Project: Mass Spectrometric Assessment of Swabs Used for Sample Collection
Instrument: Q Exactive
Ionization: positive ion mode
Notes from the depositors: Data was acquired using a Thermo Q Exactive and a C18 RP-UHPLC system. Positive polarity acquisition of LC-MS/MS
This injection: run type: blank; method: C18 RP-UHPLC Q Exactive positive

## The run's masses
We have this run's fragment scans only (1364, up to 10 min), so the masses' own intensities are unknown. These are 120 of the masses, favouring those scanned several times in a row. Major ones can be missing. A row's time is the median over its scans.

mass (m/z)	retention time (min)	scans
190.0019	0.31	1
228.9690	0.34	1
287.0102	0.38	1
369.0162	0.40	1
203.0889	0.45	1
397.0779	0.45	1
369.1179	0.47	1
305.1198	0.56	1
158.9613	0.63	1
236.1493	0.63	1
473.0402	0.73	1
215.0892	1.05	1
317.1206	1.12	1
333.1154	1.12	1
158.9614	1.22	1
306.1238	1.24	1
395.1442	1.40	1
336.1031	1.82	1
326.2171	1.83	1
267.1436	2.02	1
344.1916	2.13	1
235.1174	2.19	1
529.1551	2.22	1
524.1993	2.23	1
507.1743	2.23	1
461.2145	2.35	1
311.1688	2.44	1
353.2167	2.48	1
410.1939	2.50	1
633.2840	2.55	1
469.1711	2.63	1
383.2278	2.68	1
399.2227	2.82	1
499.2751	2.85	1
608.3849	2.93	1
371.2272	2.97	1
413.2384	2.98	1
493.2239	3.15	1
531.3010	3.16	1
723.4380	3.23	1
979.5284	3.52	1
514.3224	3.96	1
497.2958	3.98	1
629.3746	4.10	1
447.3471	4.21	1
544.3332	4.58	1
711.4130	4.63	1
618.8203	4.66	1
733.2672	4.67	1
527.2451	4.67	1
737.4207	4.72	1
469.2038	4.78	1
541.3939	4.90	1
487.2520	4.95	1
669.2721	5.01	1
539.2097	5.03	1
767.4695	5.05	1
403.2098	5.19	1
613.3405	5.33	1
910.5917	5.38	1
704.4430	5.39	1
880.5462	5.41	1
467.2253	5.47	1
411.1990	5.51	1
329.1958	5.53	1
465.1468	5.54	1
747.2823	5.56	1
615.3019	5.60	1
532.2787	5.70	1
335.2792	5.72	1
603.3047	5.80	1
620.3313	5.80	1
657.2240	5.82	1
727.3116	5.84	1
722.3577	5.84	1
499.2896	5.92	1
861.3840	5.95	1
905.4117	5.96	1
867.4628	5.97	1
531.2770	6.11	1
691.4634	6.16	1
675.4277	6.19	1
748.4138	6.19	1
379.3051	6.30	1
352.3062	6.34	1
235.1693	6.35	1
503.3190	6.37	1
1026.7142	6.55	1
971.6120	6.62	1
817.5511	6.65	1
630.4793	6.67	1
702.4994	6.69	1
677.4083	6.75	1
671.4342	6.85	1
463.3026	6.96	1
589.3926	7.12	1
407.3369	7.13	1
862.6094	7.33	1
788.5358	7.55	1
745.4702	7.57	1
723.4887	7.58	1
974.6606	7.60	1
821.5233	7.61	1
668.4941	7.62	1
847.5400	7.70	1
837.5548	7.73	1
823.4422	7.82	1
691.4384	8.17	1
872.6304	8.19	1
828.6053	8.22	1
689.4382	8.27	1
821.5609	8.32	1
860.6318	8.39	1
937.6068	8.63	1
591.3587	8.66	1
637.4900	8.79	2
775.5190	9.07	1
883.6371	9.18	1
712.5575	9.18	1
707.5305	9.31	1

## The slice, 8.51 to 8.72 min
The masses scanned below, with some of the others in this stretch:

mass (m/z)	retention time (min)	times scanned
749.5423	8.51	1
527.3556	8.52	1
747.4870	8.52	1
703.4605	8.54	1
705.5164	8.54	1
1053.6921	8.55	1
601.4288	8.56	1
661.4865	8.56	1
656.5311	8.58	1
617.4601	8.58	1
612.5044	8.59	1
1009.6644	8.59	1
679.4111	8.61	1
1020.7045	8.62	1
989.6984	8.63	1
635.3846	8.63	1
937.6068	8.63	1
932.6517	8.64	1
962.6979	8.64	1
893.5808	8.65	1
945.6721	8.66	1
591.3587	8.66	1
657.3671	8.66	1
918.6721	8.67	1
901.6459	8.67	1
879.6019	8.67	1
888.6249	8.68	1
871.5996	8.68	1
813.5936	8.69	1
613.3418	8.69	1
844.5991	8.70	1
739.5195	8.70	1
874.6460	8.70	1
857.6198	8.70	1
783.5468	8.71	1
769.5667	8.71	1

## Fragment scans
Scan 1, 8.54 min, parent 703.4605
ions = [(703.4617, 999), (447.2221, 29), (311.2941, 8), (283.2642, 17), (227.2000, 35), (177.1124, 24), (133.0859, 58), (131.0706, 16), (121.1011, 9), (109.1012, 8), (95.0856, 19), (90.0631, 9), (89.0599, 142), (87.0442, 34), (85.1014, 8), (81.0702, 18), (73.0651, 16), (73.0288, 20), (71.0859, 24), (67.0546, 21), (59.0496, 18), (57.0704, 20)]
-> By mass alone: 89.0599 C4H9O2+, 87.0442 C4H7O2+, 73.0288 C3H5O2+, 71.0859 C5H11+, 67.0546 C5H7+. Commonly read as 89.0599 (polyethylene glycol unit), though other structures fit. Ranked ion formulas (unconfirmed): C37H67O12+ 0.22.

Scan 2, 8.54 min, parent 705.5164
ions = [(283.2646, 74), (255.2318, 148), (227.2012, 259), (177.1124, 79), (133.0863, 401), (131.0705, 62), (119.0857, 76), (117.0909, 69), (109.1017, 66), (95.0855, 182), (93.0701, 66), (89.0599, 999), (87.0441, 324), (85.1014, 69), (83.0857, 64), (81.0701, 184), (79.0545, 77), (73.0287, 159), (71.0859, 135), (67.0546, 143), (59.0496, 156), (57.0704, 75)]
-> By mass alone: 95.0855 C7H11+, 89.0599 C4H9O2+, 87.0441 C4H7O2+, 81.0701 C6H9+, 73.0287 C3H5O2+. Commonly read as 89.0599 (polyethylene glycol unit), though other structures fit. Ranked ion formulas (unconfirmed): C38H73O11+ 0.23; C37H74N2O8P+ 0.17.

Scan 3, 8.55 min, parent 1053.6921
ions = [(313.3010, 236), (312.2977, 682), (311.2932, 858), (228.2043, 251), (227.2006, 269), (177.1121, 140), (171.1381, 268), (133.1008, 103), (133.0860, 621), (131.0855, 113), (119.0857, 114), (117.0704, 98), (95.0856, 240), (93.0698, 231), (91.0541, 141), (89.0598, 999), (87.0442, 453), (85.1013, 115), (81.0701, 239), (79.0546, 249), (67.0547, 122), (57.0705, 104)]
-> Likely formula C52H102O19 ([M+Na]+, ion C52H102NaO19+). This ion alone may not settle the call. (p = 0.72)

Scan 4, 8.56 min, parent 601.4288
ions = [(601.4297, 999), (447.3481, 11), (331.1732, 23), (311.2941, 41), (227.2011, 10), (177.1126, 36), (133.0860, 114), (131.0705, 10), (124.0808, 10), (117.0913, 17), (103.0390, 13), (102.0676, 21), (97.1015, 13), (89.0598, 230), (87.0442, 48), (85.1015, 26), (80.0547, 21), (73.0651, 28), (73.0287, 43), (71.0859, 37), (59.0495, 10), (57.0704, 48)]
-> Likely formula C31H62O9 ([M+Na]+, ion C31H62NaO9+). This ion alone may not settle the call. (p = 0.81)

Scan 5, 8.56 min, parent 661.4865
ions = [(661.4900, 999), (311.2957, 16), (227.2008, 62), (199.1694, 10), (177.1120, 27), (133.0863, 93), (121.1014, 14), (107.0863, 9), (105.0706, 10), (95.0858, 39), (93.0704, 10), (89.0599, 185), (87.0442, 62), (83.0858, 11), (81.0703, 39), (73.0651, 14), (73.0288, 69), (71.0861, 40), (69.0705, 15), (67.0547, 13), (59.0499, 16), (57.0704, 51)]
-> [M+Na]+ of C34H70O10; a weak lead is CCCCCCCCCCCCCCCCOCCOCCOCCOCCOCCOCCOCCOCCOCCO or something close to it. (p = 0.51) Likely class: Organooxygen compounds. This ion alone may not settle the call.

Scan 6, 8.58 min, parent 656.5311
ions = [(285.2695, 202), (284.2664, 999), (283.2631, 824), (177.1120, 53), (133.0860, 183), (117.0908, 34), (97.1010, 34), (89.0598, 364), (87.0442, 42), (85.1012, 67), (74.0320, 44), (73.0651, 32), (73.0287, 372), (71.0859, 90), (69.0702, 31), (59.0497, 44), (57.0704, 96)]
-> Appears at about the same time as scan 5, and the two masses fit one molecule, C34H70O10, as [M+Na]+ there and [M+NH4]+ here. So this ion is probably C34H74NO10+.

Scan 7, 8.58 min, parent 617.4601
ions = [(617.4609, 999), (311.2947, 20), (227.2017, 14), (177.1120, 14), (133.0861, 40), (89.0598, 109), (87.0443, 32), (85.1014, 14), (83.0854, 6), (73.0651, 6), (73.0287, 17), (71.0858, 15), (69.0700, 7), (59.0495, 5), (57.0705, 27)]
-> [M+Na]+ of C32H66O9; a weak lead is CCCCCCCCCCCCCCCCOCCOCCOCCOCCOCCOCCOCCOCCO or something close to it. This ion alone may not settle the call. (p = 0.51)

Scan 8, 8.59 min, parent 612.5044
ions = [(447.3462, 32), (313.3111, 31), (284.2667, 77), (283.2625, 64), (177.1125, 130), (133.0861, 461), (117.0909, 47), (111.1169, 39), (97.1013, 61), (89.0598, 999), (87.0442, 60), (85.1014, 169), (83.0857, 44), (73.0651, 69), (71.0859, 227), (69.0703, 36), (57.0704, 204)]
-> Appears at about the same time as scan 7, and together they fit one molecule, C32H66O9, as [M+Na]+ there and [M+NH4]+ here. Without that clue: Peaks explained: 85.1014 C6H13+, 71.0859 C5H11+, 57.0704 C4H9+. [M+NH4]+ of C32H66O9; a weak lead is CCCCCCCCCCCCOCCOCCOCCOCCOCCOCCOCCOCCOCCCC or something close to it. (p = 0.63) Likely class: Organooxygen compounds.

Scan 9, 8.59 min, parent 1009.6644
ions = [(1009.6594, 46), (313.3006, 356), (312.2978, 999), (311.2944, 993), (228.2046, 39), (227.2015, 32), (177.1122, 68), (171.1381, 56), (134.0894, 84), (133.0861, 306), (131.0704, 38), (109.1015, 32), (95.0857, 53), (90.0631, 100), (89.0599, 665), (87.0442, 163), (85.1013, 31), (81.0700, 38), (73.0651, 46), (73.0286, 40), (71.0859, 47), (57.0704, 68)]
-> By mass alone: 171.1381 C10H19O2+, 95.0857 C7H11+, 89.0599 C4H9O2+, 87.0442 C4H7O2+, 57.0704 C4H9+. Commonly read as 89.0599 (polyethylene glycol unit), though other structures fit.

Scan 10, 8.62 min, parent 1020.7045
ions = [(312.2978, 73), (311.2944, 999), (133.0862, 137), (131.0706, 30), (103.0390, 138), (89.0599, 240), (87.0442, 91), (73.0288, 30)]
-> By mass alone: 103.0390 C4H7O3+, 89.0599 C4H9O2+, 87.0442 C4H7O2+. Commonly read as 89.0599 (polyethylene glycol unit), though other structures fit.

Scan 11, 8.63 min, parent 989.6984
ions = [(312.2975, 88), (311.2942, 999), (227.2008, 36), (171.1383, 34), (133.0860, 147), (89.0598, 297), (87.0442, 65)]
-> Best ion formula, uncertain: C50H101O18+. This ion alone may not settle the call. (p = 0.57)

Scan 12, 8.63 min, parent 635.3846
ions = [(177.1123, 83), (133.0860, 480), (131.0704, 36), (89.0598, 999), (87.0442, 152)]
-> Assigned product ions: 89.0598 C4H9O2+, 87.0442 C4H7O2+. [M+H]+ of C28H58O15; probably HO-PEG14-OH, OCCOCCOCCOCCOCCOCCOCCOCCOCCOCCOCCOCCOCCOCCO or a near isomer. (p = 0.81). Likely class: Organooxygen compounds.
Possible structures for C28H58O15 [M+H]+ (probability):
42% HO-PEG14-OH, OCCOCCOCCOCCOCCOCCOCCOCCOCCOCCOCCOCCOCCOCCO
58% not listed

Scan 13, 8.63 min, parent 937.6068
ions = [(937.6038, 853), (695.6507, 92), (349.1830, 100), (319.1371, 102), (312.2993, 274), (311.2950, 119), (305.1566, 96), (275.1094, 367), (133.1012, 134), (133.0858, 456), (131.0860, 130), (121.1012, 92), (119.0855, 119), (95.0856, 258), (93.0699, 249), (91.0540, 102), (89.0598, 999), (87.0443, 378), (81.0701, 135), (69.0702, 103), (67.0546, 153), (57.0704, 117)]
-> Likely formula C46H90O17 ([M+Na]+, ion C46H90NaO17+). This ion alone may not settle the call. (p = 0.91)

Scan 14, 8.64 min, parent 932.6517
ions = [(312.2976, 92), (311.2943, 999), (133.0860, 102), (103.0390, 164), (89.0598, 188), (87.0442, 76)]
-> Comes out with scan 13, and together they fit one molecule, C46H90O17, as [M+Na]+ there and [M+NH4]+ here. That would make the ion C46H94NO17+.
Possible structures for C46H90O17 [M+NH4]+ (probability):
19% CCCCCCCCCCCCCCCCCC(=O)OCCOCCOCCOCCOCCOCCOCCOCCOCCOCCOCCOCCOCCOCC(=O)O (in silico)
81% not listed

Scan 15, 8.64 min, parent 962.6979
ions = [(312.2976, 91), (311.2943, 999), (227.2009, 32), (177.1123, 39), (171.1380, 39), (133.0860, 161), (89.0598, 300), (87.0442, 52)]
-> Peaks explained: 311.2943 C20H39O2+, 89.0598 C4H9O2+, 87.0442 C4H7O2+. Likely formula C48H96O17 ([M+NH4]+, ion C48H100NO17+). (p = 0.93).
Possible structures for C48H96O17 [M+NH4]+ (probability):
20% CCCCCCCCCCCCCCCCCC(=O)OCCOCCOCCOCCOCCOCCOCCOCCOCCOCCOCCOCCOCCOCCOCCO (in silico)
80% not listed

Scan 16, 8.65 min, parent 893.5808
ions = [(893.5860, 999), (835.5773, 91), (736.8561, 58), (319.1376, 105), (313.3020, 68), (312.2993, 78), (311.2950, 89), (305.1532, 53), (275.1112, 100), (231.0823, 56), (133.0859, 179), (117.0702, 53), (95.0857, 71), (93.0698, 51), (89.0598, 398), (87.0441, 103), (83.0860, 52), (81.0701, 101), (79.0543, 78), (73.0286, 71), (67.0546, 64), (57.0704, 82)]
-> [M+Na]+ of C44H86O16; a weak lead is CCCCCCCCCCCCCCCCCC(=O)OCCOCCOCCOCCOCCOCCOCCOCCOCCOCCOCCOCCOCC(=O)O or something close to it. (p = 0.62) Likely class: Carboxylic acids and derivatives. This ion alone may not settle the call.

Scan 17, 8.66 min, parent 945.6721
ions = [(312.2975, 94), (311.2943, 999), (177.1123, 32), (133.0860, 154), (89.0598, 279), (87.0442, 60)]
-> Elutes with scan 15, and the two masses fit one molecule, C48H96O17, as [M+NH4]+ there and [M+H]+ here. The ion is then C48H97O17+.

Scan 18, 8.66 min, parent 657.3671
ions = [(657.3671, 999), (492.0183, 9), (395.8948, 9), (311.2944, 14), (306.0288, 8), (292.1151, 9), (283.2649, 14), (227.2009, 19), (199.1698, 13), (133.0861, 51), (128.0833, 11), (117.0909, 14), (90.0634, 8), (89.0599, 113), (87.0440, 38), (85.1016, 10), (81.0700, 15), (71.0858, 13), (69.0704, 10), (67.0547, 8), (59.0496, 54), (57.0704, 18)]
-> Appears at about the same time as scan 12, and together they fit one molecule, C28H58O15, as [M+H]+ there and [M+Na]+ here. Likely HO-PEG14-OH, OCCOCCOCCOCCOCCOCCOCCOCCOCCOCCOCCOCCOCCOCCO (C28H58O15, [M+Na]+). (p = 0.77) Likely class: Organooxygen compounds. This ion alone may not settle the call.

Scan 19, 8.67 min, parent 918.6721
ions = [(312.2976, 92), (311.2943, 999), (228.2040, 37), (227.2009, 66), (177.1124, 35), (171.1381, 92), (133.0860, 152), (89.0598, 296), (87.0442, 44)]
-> Assigned product ions: 311.2943 C20H39O2+, 227.2009 C14H27O2+, 171.1381 C10H19O2+, 89.0598 C4H9O2+. [M+NH4]+ of C46H92O16; probably CCCCCCCCCCCCCCCCCC(=O)OCCOCCOCCOCCOCCOCCOCCOCCOCCOCCOCCOCCOCCOCCO or a near isomer. (p = 0.70) Likely class: Fatty Acyls.

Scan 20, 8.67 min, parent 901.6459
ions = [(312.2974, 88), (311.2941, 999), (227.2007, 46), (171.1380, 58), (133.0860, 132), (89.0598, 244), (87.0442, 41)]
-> Comes out with scan 19, and the two masses fit one molecule, C46H92O16, as [M+NH4]+ there and [M+H]+ here. That would make the ion C46H93O16+.
Possible structures for C46H92O16 [M+H]+ (probability):
49% CCCCCCCCCCCCCCCCCC(=O)OCCOCCOCCOCCOCCOCCOCCOCCOCCOCCOCCOCCOCCOCCO
51% not listed

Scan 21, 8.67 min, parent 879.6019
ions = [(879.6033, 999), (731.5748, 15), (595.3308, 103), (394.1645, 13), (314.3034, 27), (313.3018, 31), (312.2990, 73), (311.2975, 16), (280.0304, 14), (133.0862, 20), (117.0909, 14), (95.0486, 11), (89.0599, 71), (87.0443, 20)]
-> Likely formula C44H88O15 ([M+Na]+, ion C44H88NaO15+). This ion alone may not settle the call. (p = 0.83)

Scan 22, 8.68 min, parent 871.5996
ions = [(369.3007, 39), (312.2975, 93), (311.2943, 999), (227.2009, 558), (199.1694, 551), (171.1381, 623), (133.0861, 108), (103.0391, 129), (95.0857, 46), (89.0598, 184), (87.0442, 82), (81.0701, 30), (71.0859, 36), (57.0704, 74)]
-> Appears at about the same time as scan 16, and together they fit one molecule, C44H86O16, as [M+Na]+ there and [M+H]+ here. Peaks explained: 311.2943 C20H39O2+, 227.2009 C14H27O2+, 199.1694 C12H23O2+, 171.1381 C10H19O2+. [M+H]+ of C44H86O16; a weak lead is CCCCCCCCCCCCCCCCCC(=O)OCCOCCOCCOCCOCCOCCOCCOCCOCCOCCOCCOCCOCC(=O)O or something close to it. (p = 0.51)

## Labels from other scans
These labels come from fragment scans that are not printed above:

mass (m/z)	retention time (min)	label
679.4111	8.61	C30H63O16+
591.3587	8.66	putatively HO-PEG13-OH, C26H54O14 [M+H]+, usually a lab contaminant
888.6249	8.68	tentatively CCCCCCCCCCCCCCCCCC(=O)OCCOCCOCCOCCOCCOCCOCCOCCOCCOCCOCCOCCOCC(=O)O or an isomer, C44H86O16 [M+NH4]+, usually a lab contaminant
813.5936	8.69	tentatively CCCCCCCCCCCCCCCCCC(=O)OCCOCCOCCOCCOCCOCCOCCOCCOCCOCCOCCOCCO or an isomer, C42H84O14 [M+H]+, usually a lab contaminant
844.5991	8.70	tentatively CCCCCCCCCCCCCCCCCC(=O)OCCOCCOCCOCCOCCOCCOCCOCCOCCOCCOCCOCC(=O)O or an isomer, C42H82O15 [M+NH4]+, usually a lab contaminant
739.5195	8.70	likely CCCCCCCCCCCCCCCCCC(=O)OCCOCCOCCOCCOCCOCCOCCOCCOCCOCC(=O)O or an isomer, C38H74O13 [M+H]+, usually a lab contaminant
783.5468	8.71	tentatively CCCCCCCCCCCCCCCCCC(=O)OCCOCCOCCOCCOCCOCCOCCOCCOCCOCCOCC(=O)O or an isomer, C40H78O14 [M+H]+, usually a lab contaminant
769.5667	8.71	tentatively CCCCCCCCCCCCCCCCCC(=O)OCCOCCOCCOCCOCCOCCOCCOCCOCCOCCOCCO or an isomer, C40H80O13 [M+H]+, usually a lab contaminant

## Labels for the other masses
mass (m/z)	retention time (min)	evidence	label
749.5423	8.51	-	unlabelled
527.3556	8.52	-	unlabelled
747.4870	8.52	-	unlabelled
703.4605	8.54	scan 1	unlabelled
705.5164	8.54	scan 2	unlabelled
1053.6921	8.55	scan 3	probably C52H102O19 [M+Na]+
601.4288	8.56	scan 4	probably C31H62O9 [M+Na]+
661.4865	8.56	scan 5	tentatively CCCCCCCCCCCCCCCCOCCOCCOCCOCCOCCOCCOCCOCCOCCO or an isomer, C34H70O10 [M+Na]+, usually a lab contaminant
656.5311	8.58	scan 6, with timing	probably [M+NH4]+ of the molecule that gives 661.4865 (tentatively CCCCCCCCCCCCCCCCOCCOCCOCCOCCOCCOCCOCCOCCOCCO or an isomer), usually a lab contaminant
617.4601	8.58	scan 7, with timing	tentatively CCCCCCCCCCCCCCCCOCCOCCOCCOCCOCCOCCOCCOCCO or an isomer, C32H66O9 [M+Na]+, usually a lab contaminant, though it may just be [M+Na]+ of the molecule that gives 612.5044 (tentatively CCCCCCCCCCCCOCCOCCOCCOCCOCCOCCOCCOCCOCCCC or an isomer), usually a lab contaminant
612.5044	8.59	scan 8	tentatively CCCCCCCCCCCCOCCOCCOCCOCCOCCOCCOCCOCCOCCCC or an isomer, C32H66O9 [M+NH4]+, usually a lab contaminant
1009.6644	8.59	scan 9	unlabelled
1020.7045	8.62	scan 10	unlabelled
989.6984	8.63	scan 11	tentatively C50H101O18+
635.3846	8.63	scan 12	likely HO-PEG14-OH or an isomer, C28H58O15 [M+H]+, usually a lab contaminant
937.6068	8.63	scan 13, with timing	probably [M+Na]+ of the molecule that gives 932.6517 (C46H90O17)
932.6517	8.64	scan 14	probably C46H90O17 [M+NH4]+
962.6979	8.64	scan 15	probably C48H96O17 [M+NH4]+
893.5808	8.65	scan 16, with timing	probably [M+Na]+ of the molecule that gives 871.5996 (C44H86O16), usually a lab contaminant
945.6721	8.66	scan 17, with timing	probably [M+H]+ of the molecule that gives 962.6979 (C48H96O17)
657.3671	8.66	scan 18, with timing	probably [M+Na]+ of the molecule that gives 635.3846 (likely HO-PEG14-OH or an isomer), usually a lab contaminant
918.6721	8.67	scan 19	likely CCCCCCCCCCCCCCCCCC(=O)OCCOCCOCCOCCOCCOCCOCCOCCOCCOCCOCCOCCOCCOCCO or an isomer, C46H92O16 [M+NH4]+, usually a lab contaminant
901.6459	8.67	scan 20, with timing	probably [M+H]+ of the molecule that gives 918.6721 (C46H92O16), usually a lab contaminant
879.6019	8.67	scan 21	probably C44H88O15 [M+Na]+
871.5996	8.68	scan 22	tentatively CCCCCCCCCCCCCCCCCC(=O)OCCOCCOCCOCCOCCOCCOCCOCCOCCOCCOCCOCCOCC(=O)O or an isomer, C44H86O16 [M+H]+, usually a lab contaminant
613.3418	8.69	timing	probably [M+Na]+ of the molecule that gives 591.3587 (putatively HO-PEG13-OH), usually a lab contaminant
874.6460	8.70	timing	probably [M+NH4]+ of the molecule that gives 879.6019 (C44H88O15)
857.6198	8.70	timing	probably [M+H]+ of the molecule that gives 879.6019 (C44H88O15)

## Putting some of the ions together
- At 8.56 min, 2 masses probably come from one molecule, tentatively CCCCCCCCCCCCCCCCOCCOCCOCCOCCOCCOCCOCCOCCOCCO or an isomer (C34H70O10), usually a lab contaminant: 661.4865 [M+Na]+ and 656.5311 [M+NH4]+.
- At 8.63 min, 2 masses probably come from one molecule, likely HO-PEG14-OH or an isomer (C28H58O15), usually a lab contaminant: 635.3846 [M+H]+ and 657.3671 [M+Na]+.
- At 8.64 min, 2 masses probably come from one molecule, C46H90O17: 932.6517 [M+NH4]+ and 937.6068 [M+Na]+.
- At 8.64 min, 2 masses probably come from one molecule, C48H96O17: 962.6979 [M+NH4]+ and 945.6721 [M+H]+.
- At 8.66 min, 2 masses probably come from one molecule, putatively HO-PEG13-OH (C26H54O14), usually a lab contaminant: 591.3587 [M+H]+ and 613.3418 [M+Na]+.
- At 8.67 min, 2 masses probably come from one molecule, likely CCCCCCCCCCCCCCCCCC(=O)OCCOCCOCCOCCOCCOCCOCCOCCOCCOCCOCCOCCOCCOCCO or an isomer (C46H92O16), usually a lab contaminant: 918.6721 [M+NH4]+ and 901.6459 [M+H]+.
- At 8.67 min, 3 masses probably come from one molecule, C44H88O15: 879.6019 [M+Na]+, 857.6198 [M+H]+ and 874.6460 [M+NH4]+.
- At 8.68 min, 2 masses probably come from one molecule, tentatively CCCCCCCCCCCCCCCCCC(=O)OCCOCCOCCOCCOCCOCCOCCOCCOCCOCCOCCOCCOCC(=O)O or an isomer (C44H86O16), usually a lab contaminant: 871.5996 [M+H]+ and 893.5808 [M+Na]+.